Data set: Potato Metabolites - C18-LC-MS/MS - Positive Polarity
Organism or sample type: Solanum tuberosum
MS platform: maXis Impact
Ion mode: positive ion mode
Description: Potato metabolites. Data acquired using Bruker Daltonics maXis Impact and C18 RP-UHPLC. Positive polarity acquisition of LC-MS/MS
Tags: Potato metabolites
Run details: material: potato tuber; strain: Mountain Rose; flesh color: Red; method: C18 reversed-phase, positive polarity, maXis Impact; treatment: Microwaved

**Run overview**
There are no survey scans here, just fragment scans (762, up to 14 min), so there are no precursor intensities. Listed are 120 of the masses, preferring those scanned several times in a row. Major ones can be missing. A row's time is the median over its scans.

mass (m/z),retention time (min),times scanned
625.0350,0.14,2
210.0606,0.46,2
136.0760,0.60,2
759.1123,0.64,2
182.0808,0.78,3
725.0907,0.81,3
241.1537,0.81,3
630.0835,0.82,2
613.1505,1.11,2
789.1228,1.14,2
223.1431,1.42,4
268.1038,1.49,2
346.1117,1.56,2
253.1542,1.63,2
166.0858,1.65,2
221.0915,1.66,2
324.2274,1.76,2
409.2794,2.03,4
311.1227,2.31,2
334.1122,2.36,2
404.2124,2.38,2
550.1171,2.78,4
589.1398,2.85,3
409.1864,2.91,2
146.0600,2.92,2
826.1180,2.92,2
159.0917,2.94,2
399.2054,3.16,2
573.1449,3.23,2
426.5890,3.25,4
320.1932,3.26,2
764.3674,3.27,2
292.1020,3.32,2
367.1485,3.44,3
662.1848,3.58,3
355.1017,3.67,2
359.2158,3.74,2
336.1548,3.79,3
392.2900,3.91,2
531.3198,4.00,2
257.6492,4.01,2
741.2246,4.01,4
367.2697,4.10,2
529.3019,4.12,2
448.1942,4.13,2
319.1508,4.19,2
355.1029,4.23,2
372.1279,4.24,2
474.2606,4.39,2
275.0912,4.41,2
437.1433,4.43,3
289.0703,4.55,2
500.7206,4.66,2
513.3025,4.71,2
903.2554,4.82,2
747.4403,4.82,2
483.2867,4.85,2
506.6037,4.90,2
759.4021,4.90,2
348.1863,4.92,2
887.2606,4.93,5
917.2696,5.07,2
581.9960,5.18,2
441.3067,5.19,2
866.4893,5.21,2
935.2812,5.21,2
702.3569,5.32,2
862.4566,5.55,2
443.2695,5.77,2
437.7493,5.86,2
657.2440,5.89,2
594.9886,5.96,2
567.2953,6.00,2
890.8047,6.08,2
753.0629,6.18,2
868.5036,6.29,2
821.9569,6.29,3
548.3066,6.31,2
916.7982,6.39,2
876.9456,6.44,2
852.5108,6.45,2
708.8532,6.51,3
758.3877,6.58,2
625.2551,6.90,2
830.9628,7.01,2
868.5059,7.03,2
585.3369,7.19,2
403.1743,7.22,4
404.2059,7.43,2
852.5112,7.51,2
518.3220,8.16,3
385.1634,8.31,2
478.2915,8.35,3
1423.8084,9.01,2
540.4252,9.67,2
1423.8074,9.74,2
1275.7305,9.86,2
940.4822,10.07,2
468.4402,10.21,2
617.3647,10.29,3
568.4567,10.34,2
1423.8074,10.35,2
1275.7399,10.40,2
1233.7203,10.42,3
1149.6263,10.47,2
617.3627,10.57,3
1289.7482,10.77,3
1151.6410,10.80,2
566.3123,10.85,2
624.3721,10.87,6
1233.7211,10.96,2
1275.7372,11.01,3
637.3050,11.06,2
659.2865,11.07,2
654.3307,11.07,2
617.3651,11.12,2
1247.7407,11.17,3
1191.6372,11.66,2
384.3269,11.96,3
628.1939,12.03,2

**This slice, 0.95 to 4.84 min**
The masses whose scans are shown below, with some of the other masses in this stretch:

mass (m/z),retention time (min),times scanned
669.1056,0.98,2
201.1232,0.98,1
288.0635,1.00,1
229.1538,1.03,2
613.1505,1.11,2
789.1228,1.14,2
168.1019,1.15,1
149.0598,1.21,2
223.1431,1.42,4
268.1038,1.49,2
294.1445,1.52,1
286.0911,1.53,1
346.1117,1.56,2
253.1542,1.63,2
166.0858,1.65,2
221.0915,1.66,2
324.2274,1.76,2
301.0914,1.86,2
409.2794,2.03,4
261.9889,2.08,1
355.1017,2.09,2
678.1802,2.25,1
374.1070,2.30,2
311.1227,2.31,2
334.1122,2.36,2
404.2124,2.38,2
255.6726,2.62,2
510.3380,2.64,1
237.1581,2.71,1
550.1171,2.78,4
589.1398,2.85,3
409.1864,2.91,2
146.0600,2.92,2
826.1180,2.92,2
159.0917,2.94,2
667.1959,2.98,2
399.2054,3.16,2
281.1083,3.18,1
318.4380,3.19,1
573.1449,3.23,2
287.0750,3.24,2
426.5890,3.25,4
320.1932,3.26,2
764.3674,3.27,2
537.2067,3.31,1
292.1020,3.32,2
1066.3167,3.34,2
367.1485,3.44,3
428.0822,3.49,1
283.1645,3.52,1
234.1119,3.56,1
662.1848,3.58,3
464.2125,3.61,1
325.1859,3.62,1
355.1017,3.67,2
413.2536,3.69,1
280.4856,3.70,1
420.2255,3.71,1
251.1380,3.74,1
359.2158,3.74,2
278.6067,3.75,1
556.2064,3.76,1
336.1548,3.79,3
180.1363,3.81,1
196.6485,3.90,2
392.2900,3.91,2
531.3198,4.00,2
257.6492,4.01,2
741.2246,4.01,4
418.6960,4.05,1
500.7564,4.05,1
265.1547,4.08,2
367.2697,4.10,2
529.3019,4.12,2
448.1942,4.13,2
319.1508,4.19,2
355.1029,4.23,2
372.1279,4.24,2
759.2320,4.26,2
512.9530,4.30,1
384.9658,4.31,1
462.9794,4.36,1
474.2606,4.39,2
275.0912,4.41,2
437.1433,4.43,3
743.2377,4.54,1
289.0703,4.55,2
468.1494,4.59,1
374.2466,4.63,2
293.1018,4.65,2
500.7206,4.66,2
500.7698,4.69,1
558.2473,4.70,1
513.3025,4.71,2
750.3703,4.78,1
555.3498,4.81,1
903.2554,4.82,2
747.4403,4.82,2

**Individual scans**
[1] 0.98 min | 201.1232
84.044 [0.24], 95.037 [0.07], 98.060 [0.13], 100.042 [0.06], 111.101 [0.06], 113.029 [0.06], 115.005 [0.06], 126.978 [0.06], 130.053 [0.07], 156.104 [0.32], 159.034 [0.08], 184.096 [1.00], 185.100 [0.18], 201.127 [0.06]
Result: Ion C9H17N2O3+, likely [M+H]+ of C9H16N2O3; structure open.
Peak assignments: m/z 84.044 C4H6NO+; m/z 98.060 C5H8NO+; m/z 184.096 C9H14NO3+

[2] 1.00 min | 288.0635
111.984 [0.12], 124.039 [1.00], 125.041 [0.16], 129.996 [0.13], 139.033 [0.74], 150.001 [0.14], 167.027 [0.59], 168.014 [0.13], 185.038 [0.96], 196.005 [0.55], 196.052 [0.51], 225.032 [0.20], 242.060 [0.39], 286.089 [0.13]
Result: Ion formula probably C10H14N3O5S+. A better scan would help confirm this.
Peak assignments: m/z 111.984 C4H2NOS+; m/z 124.039 C6H6NO2+; m/z 129.996 C4H4NO2S+; m/z 139.033 C6H7N2S+; m/z 150.001 C7H4NOS+; m/z 167.027 C7H7N2OS+; m/z 185.038 C7H9N2O2S+; m/z 196.005 C8H6NO3S+; m/z 225.032 C9H9N2O3S+; m/z 242.060 C9H12N3O3S+

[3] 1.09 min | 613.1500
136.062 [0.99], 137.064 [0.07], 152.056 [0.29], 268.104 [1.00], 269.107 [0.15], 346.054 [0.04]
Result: Ion C20H26N10O11P+, likely [M+H]+ of C20H25N10O11P; structure open.

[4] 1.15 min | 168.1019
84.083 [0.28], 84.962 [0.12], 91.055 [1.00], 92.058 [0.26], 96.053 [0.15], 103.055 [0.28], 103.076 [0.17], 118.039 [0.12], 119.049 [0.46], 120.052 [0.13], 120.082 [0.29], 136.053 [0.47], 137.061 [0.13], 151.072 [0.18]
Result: Ion C9H14NO2+, likely [M+H]+ of C9H13NO2; structure open.
Peak assignments: m/z 91.055 C7H7+; m/z 103.055 C8H7+; m/z 103.076 C5H11O2+; m/z 119.049 C8H7O+; m/z 120.082 C8H10N+; m/z 137.061 C8H9O2+
Candidates for C9H13NO2 [M+H]+, with the chance of each: 5-(2-Aminoethyl)-2-methoxyphenol, COc1ccc(CCN)cc1O: 0.10; 3-methoxytyramine, COc1cc(CCN)ccc1O: 0.06; Deoxyepinephrine, CNCCc1ccc(O)c(O)c1: 0.06; none of these: 0.78

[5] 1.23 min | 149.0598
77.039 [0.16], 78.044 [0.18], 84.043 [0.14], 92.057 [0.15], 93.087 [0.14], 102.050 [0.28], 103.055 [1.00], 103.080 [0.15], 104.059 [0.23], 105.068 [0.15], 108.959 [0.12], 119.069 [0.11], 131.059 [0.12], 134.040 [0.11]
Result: Ion C9H9O2+, likely [M+H]+ of C9H8O2; structure open. Much of the strong signal is not assigned to this ion.

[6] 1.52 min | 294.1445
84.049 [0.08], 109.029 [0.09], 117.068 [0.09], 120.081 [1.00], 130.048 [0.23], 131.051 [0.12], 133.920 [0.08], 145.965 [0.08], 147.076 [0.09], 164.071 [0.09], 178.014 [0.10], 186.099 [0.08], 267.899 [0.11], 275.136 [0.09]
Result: Ion C14H20N3O4+, likely [M+H]+ of C14H19N3O4; structure open.
Peak assignments: m/z 109.029 C6H5O2+; m/z 120.081 C8H10N+; m/z 147.076 C5H11N2O3+; m/z 164.071 C9H10NO2+
Candidates for C14H19N3O4 [M+H]+, with the chance of each: Phe-Gln, NC(=O)CCC(NC(=O)C(N)Cc1ccccc1)C(=O)O: 0.10; Phenylalanyl-Gamma-glutamate, NC(CCC(=O)NC(=O)C(N)Cc1ccccc1)C(=O)O: 0.03; none of these: 0.87

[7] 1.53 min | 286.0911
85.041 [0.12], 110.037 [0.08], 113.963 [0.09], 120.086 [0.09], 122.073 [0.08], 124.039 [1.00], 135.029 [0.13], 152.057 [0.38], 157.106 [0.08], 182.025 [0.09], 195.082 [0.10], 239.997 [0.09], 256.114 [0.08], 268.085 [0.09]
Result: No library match. Formula: undetermined. Mass differences fit C6H10O5 to 124.039. Low-mass fragments fit 85.041 C3H5N2O+.

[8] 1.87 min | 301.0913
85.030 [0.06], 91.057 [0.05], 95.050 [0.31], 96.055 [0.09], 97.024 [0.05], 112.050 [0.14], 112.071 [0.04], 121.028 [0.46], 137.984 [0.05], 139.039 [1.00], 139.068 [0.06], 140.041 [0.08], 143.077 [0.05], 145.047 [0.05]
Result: Ion C13H17O8+, likely [M+H]+ of C13H16O8; structure open.
Peak assignments: m/z 95.050 C6H7O+; m/z 121.028 C7H5O2+; m/z 139.039 C7H7O3+

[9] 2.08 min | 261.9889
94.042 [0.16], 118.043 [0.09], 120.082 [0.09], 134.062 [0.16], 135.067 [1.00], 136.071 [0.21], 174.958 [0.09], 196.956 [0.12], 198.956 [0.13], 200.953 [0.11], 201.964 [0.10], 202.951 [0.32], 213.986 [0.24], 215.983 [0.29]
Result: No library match. Formula: undetermined. Mass differences fit CH2O2 to 215.983, CH4S to 213.986.

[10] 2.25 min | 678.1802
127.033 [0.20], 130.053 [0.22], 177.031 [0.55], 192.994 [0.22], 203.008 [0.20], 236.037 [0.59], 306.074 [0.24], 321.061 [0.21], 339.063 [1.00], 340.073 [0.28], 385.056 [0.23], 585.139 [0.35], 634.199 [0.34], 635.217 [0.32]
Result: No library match. Formula: undetermined.

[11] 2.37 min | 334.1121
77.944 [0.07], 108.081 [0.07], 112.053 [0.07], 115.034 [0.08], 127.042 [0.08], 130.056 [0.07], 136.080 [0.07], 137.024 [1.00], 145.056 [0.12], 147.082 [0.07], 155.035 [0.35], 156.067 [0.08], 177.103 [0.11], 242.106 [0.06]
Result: Ion C13H20NO9+, likely [M+NH4]+ of C13H16O9; structure open. A better scan would help confirm this.
Peak assignments: m/z 137.024 C7H5O3+; m/z 147.082 C10H11O+; m/z 155.035 C7H7O4+; m/z 156.067 C7H10NO3+

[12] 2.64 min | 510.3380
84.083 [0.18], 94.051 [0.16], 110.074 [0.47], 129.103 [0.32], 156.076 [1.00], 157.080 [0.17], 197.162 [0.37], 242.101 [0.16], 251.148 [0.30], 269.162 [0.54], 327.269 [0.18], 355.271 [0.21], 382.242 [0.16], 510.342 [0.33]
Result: Ion C24H44N7O5+, likely [M+H]+ of C24H43N7O5; structure open. A better scan would help confirm this.
Peak assignments: m/z 94.051 C2H8NO3+; m/z 156.076 C6H10N3O2+; m/z 251.148 C7H19N6O4+; m/z 269.162 C12H21N4O3+; m/z 355.271 C18H35N4O3+; m/z 382.242 C18H32N5O4+; m/z 510.342 C24H44N7O5+ (precursor)

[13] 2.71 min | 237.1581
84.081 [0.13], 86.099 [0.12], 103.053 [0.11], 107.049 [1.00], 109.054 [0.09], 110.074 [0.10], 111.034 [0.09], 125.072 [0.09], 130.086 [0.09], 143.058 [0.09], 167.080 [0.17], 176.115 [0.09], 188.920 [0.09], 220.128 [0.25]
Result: Ion formula probably C13H21N2O2+. A better scan would help confirm this.
Peak assignments: m/z 84.081 C5H10N+; m/z 103.053 C8H7+; m/z 107.049 C7H7O+; m/z 125.072 C6H9N2O+; m/z 130.086 C6H12NO2+

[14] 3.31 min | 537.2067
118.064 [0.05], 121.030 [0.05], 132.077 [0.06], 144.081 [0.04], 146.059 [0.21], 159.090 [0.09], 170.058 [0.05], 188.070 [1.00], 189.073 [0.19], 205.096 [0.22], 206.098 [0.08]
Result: Ion formula probably C25H33N2O11+. A better scan would help confirm this.
Peak assignments: m/z 118.064 C8H8N+; m/z 144.081 C10H10N+; m/z 188.070 C11H10NO2+; m/z 205.096 C11H13N2O2+

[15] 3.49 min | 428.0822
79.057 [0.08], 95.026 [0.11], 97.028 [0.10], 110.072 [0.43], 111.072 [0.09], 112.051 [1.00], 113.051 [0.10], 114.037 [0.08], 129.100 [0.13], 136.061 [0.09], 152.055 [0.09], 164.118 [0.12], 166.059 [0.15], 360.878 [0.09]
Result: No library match. Formula: undetermined.

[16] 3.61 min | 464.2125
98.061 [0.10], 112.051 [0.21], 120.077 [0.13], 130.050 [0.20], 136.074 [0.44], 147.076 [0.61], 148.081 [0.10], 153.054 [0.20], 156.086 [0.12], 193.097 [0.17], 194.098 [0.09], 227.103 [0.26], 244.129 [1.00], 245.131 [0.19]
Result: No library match. Formula: undetermined. Low-mass fragments fit 147.076 C5H11N2O3+, 130.050 C5H8NO3+, 98.061 C5H8NO+.

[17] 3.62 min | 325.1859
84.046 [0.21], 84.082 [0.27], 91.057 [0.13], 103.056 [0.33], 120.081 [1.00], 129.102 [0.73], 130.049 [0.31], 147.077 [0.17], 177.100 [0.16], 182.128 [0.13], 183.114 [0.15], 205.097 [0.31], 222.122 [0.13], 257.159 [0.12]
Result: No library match. Formula: undetermined. Low-mass fragments fit 120.081 C8H10N+, 84.082 C5H10N+, 84.046 C4H6NO+. Commonly read as 120.081 (phenylalanine immonium), 84.082 (lysine or pipecolate immonium), 84.046 (glutamate or glutamine fragment), though other structures fit.

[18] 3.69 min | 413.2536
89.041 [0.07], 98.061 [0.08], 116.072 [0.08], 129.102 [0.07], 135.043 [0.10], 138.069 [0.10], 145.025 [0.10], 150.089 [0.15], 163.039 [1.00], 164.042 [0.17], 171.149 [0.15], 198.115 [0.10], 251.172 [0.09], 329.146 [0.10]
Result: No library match. Formula: undetermined. Low-mass fragments fit 116.072 C5H10NO2+, 98.061 C5H8NO+.

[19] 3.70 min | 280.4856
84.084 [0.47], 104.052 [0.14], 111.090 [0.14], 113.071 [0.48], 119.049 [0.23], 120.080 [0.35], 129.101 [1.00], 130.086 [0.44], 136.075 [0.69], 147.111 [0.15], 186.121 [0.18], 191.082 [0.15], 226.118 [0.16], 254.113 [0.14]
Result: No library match. Formula: undetermined.

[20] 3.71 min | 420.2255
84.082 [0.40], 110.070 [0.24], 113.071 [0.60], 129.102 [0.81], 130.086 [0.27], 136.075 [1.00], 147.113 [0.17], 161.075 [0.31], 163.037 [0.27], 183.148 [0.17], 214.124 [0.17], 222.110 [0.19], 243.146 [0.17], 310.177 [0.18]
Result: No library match. Formula: undetermined. Low-mass fragments fit 113.071 C5H9N2O+, 84.082 C5H10N+. Commonly read as 84.082 (lysine or pipecolate immonium), though other structures fit.

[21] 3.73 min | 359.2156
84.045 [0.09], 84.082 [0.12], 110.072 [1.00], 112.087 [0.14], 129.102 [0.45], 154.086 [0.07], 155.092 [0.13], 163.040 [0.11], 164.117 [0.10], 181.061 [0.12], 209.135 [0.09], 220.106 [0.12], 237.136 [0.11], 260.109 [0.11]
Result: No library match. Formula: undetermined. Low-mass fragments fit 84.082 C5H10N+, 84.045 C4H6NO+.

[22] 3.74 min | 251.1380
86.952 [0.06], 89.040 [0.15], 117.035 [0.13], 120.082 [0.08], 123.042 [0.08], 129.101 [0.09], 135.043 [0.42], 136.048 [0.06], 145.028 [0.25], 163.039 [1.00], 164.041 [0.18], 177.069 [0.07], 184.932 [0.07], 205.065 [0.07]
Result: [M+H]+ of C13H18N2O3; best candidate, uncertain: Caffeoyl putrescin, NCCCCNC(=O)C=Cc1ccc(O)c(O)c1.
Peak assignments: m/z 117.035 C8H5O+; m/z 120.082 C8H10N+; m/z 135.043 C8H7O2+; m/z 163.039 C9H7O3+
Candidates for C13H18N2O3 [M+H]+, with the chance of each: Caffeoyl putrescin, NCCCCNC(=O)C=Cc1ccc(O)c(O)c1: 0.51; none of these: 0.49

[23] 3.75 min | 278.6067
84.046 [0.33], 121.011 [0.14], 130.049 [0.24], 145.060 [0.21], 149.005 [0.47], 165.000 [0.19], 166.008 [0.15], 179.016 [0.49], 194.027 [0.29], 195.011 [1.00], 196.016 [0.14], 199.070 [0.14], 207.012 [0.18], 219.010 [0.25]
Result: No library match. Formula: undetermined.

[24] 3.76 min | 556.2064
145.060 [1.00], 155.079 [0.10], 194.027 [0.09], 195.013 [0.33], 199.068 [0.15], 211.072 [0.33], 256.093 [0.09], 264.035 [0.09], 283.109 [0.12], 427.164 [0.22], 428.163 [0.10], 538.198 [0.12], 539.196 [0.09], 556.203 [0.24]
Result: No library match. Tentative formulas, best first: C29H29F3N3O5+, score 0.24. Mass differences fit H2O to 538.198, C5H7NO3 to 427.164. Low-mass fragments fit 145.060 C5H9N2O3+.

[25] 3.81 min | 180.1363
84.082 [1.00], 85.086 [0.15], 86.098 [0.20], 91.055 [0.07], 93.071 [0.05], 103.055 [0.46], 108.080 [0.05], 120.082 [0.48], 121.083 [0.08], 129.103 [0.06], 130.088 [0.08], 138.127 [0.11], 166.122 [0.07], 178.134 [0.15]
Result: Ion formula probably C11H18NO+. This spectrum alone may not be enough to confirm it.
Peak assignments: m/z 84.082 C5H10N+; m/z 86.098 C5H12N+; m/z 91.055 C7H7+; m/z 93.071 C7H9+; m/z 103.055 C8H7+; m/z 108.080 C7H10N+; m/z 120.082 C8H10N+; m/z 138.127 C9H16N+; m/z 166.122 C10H16NO+
Candidates for C11H18NO [M]+, with the chance of each: Candicine, C[N+](C)(C)CCc1ccc(O)cc1: 0.44; none of these: 0.56

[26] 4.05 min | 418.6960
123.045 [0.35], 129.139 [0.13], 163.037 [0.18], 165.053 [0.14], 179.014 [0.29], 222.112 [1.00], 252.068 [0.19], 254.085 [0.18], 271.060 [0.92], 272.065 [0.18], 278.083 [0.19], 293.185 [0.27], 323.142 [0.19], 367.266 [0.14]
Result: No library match. Formula: undetermined. Low-mass fragments fit 129.139 C7H17N2+.

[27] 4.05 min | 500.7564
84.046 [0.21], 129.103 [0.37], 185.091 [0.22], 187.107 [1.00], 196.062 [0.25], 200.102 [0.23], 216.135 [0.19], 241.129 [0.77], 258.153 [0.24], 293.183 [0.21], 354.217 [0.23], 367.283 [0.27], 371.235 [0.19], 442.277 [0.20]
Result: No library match. Formula: undetermined. Low-mass fragments fit 84.046 C4H6NO+. Commonly read as 84.046 (glutamate or glutamine fragment), though other structures fit.

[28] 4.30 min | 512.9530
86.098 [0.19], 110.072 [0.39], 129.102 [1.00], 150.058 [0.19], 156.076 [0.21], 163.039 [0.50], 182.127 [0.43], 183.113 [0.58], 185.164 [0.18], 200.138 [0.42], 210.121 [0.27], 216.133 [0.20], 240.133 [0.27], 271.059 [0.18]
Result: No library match. Formula: undetermined. Low-mass fragments fit 86.098 C5H12N+. Commonly read as 86.098 (leucine or isoleucine immonium), though other structures fit.

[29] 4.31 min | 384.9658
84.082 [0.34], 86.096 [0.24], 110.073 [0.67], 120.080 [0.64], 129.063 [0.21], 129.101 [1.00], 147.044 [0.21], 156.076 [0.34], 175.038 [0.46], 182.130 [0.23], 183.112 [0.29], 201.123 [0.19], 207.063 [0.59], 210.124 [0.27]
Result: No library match. Formula: undetermined. Low-mass fragments fit 86.096 C5H12N+. Commonly read as 86.096 (leucine or isoleucine immonium), though other structures fit.

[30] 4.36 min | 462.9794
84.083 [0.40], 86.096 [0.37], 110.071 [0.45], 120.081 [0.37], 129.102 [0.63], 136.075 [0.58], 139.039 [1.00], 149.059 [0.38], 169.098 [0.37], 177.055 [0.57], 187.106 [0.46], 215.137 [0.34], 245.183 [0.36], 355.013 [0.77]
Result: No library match. Formula: undetermined. Low-mass fragments fit 120.081 C8H10N+, 86.096 C5H12N+. Commonly read as 120.081 (phenylalanine immonium), 86.096 (leucine or isoleucine immonium), though other structures fit.

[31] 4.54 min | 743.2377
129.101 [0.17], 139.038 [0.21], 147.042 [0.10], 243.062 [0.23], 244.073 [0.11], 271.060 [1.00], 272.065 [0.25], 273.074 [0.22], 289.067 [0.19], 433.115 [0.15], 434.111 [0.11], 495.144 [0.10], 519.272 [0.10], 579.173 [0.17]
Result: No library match. Tentative formulas, best first: C27H44N4O18P+, score 0.08.

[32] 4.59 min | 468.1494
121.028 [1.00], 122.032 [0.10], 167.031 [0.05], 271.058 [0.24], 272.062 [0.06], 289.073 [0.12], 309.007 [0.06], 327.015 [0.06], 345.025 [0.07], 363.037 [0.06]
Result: Ion C21H26NO11+, likely [M+NH4]+ of C21H22O11; structure open.
Peak assignments: m/z 121.028 C7H5O2+; m/z 271.058 C15H11O5+; m/z 289.073 C15H13O6+

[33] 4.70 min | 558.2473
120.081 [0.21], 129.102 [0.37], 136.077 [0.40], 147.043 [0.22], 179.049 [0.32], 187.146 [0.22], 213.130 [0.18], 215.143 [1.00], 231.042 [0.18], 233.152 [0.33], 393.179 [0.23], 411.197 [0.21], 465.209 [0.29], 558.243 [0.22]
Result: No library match. Formula: undetermined.

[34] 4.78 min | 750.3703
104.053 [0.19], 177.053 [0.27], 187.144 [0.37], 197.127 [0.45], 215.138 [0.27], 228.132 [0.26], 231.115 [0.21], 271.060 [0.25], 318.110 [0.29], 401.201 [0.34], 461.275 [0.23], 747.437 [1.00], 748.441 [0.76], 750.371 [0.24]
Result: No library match. Formula: undetermined.

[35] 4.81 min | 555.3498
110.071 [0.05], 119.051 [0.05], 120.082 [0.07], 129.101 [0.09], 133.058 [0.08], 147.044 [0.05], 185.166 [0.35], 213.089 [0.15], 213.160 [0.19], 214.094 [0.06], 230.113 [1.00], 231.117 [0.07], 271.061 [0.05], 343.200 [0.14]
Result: Ion C26H47N6O7+, likely [M+H]+ of C26H46N6O7; structure open. Likely class: Polypeptides.
Peak assignments: m/z 110.071 C5H8N3+; m/z 120.082 C8H10N+; m/z 147.044 C9H7O2+; m/z 185.166 C10H21N2O+; m/z 213.160 C11H21N2O2+; m/z 230.113 C9H16N3O4+; m/z 343.200 C15H27N4O5+

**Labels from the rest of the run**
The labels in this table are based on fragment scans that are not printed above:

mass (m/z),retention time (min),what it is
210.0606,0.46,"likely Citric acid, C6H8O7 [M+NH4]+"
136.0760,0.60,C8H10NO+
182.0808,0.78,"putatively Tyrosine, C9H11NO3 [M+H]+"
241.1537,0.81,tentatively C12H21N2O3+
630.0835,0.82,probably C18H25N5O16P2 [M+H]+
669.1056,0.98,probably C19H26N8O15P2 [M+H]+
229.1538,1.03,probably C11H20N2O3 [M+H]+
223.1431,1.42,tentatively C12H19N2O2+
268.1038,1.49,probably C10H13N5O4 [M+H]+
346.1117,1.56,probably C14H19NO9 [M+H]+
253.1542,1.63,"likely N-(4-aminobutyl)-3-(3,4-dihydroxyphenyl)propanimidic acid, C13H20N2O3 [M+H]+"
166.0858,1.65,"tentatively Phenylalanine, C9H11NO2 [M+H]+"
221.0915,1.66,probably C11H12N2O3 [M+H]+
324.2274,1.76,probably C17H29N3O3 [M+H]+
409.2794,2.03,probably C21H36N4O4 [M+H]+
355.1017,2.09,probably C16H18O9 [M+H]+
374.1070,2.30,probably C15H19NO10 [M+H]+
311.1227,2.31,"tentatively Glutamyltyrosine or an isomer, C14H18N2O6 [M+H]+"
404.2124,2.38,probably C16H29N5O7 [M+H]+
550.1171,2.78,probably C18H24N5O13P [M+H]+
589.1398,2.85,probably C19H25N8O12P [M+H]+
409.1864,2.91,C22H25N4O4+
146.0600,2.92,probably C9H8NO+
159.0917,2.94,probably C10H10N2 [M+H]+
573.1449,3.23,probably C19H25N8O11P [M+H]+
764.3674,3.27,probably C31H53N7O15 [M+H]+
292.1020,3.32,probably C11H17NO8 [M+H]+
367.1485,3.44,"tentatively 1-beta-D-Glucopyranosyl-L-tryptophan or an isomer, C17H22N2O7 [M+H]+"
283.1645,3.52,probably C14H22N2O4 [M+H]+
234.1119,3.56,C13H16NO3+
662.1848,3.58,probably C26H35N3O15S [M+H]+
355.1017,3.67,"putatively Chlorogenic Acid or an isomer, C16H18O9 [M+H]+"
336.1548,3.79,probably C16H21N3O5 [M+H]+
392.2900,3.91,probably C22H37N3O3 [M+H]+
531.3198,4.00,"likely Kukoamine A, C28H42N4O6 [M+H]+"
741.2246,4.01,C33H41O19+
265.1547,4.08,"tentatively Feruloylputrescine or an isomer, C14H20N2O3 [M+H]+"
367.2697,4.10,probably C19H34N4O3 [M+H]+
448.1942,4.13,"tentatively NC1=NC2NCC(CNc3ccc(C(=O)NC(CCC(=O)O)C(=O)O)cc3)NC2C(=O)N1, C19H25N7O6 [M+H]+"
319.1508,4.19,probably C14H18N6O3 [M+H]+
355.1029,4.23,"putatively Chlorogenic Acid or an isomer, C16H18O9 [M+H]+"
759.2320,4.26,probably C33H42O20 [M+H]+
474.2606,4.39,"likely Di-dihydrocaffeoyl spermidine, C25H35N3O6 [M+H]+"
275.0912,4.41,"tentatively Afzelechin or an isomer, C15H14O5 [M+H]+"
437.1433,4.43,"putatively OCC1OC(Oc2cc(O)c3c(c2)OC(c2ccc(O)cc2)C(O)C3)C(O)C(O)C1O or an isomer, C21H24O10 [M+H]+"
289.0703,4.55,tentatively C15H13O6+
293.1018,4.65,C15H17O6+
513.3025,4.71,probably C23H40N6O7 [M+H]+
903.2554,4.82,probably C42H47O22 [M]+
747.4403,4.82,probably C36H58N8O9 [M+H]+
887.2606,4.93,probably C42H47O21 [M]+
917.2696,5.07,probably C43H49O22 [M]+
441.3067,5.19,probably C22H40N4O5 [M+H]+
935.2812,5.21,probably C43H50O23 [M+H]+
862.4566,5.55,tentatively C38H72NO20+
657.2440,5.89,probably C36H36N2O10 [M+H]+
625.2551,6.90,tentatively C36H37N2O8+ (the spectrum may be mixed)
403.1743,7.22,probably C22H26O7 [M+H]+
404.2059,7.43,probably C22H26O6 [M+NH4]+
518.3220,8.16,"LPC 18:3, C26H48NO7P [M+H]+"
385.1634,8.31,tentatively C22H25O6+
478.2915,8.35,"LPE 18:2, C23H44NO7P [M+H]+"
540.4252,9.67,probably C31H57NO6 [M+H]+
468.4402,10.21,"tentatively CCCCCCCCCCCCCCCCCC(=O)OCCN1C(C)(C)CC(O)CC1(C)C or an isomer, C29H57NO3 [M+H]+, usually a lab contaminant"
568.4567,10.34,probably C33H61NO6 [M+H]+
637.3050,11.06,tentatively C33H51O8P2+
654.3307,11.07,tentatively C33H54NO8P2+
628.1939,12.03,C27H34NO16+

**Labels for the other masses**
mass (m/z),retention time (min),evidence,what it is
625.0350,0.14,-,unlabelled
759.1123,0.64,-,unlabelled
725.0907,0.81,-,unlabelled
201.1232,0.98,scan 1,probably C9H16N2O3 [M+H]+
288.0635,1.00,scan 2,tentatively C10H14N3O5S+
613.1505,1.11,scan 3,probably C20H25N10O11P [M+H]+
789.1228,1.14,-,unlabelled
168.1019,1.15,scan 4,probably C9H13NO2 [M+H]+
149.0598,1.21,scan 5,probably C9H8O2 [M+H]+ (the spectrum may be mixed)
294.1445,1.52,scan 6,probably C14H19N3O4 [M+H]+
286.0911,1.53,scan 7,unlabelled
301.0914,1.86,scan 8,probably C13H16O8 [M+H]+
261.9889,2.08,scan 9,unlabelled
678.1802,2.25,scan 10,unlabelled
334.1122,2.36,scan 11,probably C13H16O9 [M+NH4]+
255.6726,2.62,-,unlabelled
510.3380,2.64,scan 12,probably C24H43N7O5 [M+H]+
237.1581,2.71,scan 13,tentatively C13H21N2O2+
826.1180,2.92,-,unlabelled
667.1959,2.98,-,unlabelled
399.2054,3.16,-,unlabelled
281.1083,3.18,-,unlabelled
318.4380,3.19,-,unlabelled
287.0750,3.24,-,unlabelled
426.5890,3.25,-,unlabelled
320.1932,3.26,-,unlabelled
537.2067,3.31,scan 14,tentatively C25H33N2O11+
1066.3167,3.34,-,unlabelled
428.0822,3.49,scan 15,unlabelled
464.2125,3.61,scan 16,unlabelled
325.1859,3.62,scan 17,unlabelled
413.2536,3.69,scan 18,unlabelled
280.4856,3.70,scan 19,unlabelled
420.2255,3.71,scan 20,unlabelled
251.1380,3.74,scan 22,"tentatively Caffeoyl putrescin, C13H18N2O3 [M+H]+"
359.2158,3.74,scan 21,unlabelled
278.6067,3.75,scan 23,unlabelled
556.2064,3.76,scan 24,unlabelled
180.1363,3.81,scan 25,tentatively C11H18NO+
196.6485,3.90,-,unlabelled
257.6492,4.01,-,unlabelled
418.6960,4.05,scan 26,unlabelled
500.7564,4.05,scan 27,unlabelled
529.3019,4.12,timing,probably [2M+H]+ of the molecule that gives 265.1547 (tentatively Feruloylputrescine or an isomer)
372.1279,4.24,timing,probably [M+NH4]+ of the molecule that gives 355.1029 (putatively Chlorogenic Acid or an isomer)
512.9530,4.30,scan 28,unlabelled
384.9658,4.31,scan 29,unlabelled
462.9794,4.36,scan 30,unlabelled
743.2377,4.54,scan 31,unlabelled
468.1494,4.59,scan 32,probably C21H22O11 [M+NH4]+
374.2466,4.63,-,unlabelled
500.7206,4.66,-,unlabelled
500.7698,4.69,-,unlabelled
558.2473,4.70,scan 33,unlabelled
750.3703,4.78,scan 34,unlabelled
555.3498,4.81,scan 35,probably C26H46N6O7 [M+H]+
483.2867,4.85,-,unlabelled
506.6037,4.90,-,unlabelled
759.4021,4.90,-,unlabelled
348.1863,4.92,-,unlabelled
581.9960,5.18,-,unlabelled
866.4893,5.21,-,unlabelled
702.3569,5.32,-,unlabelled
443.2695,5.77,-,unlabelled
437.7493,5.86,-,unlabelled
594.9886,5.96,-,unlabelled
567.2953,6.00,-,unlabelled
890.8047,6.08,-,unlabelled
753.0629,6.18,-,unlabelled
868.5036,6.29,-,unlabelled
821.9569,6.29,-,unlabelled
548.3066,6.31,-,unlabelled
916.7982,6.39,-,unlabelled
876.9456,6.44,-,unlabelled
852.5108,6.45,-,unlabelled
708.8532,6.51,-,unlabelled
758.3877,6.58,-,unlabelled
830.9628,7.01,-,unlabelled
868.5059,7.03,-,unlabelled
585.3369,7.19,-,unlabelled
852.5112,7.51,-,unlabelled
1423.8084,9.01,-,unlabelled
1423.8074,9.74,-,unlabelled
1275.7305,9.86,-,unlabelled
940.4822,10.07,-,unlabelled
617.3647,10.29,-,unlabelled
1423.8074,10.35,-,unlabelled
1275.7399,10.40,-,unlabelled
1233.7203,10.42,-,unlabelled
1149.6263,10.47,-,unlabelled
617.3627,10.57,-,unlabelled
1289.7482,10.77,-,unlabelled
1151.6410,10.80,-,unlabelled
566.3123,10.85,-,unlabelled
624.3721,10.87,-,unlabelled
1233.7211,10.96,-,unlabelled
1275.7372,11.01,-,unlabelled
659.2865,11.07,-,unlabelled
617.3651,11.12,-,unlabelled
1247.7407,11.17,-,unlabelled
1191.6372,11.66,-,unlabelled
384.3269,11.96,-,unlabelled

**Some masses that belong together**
- At 4.08 min, 2 masses probably come from one molecule, tentatively Feruloylputrescine or an isomer (C14H20N2O3): 265.1547 [M+H]+ and 529.3019 [2M+H]+.
- At 4.23 min, 2 masses probably come from one molecule, putatively Chlorogenic Acid or an isomer (C16H18O9): 355.1029 [M+H]+ and 372.1279 [M+NH4]+.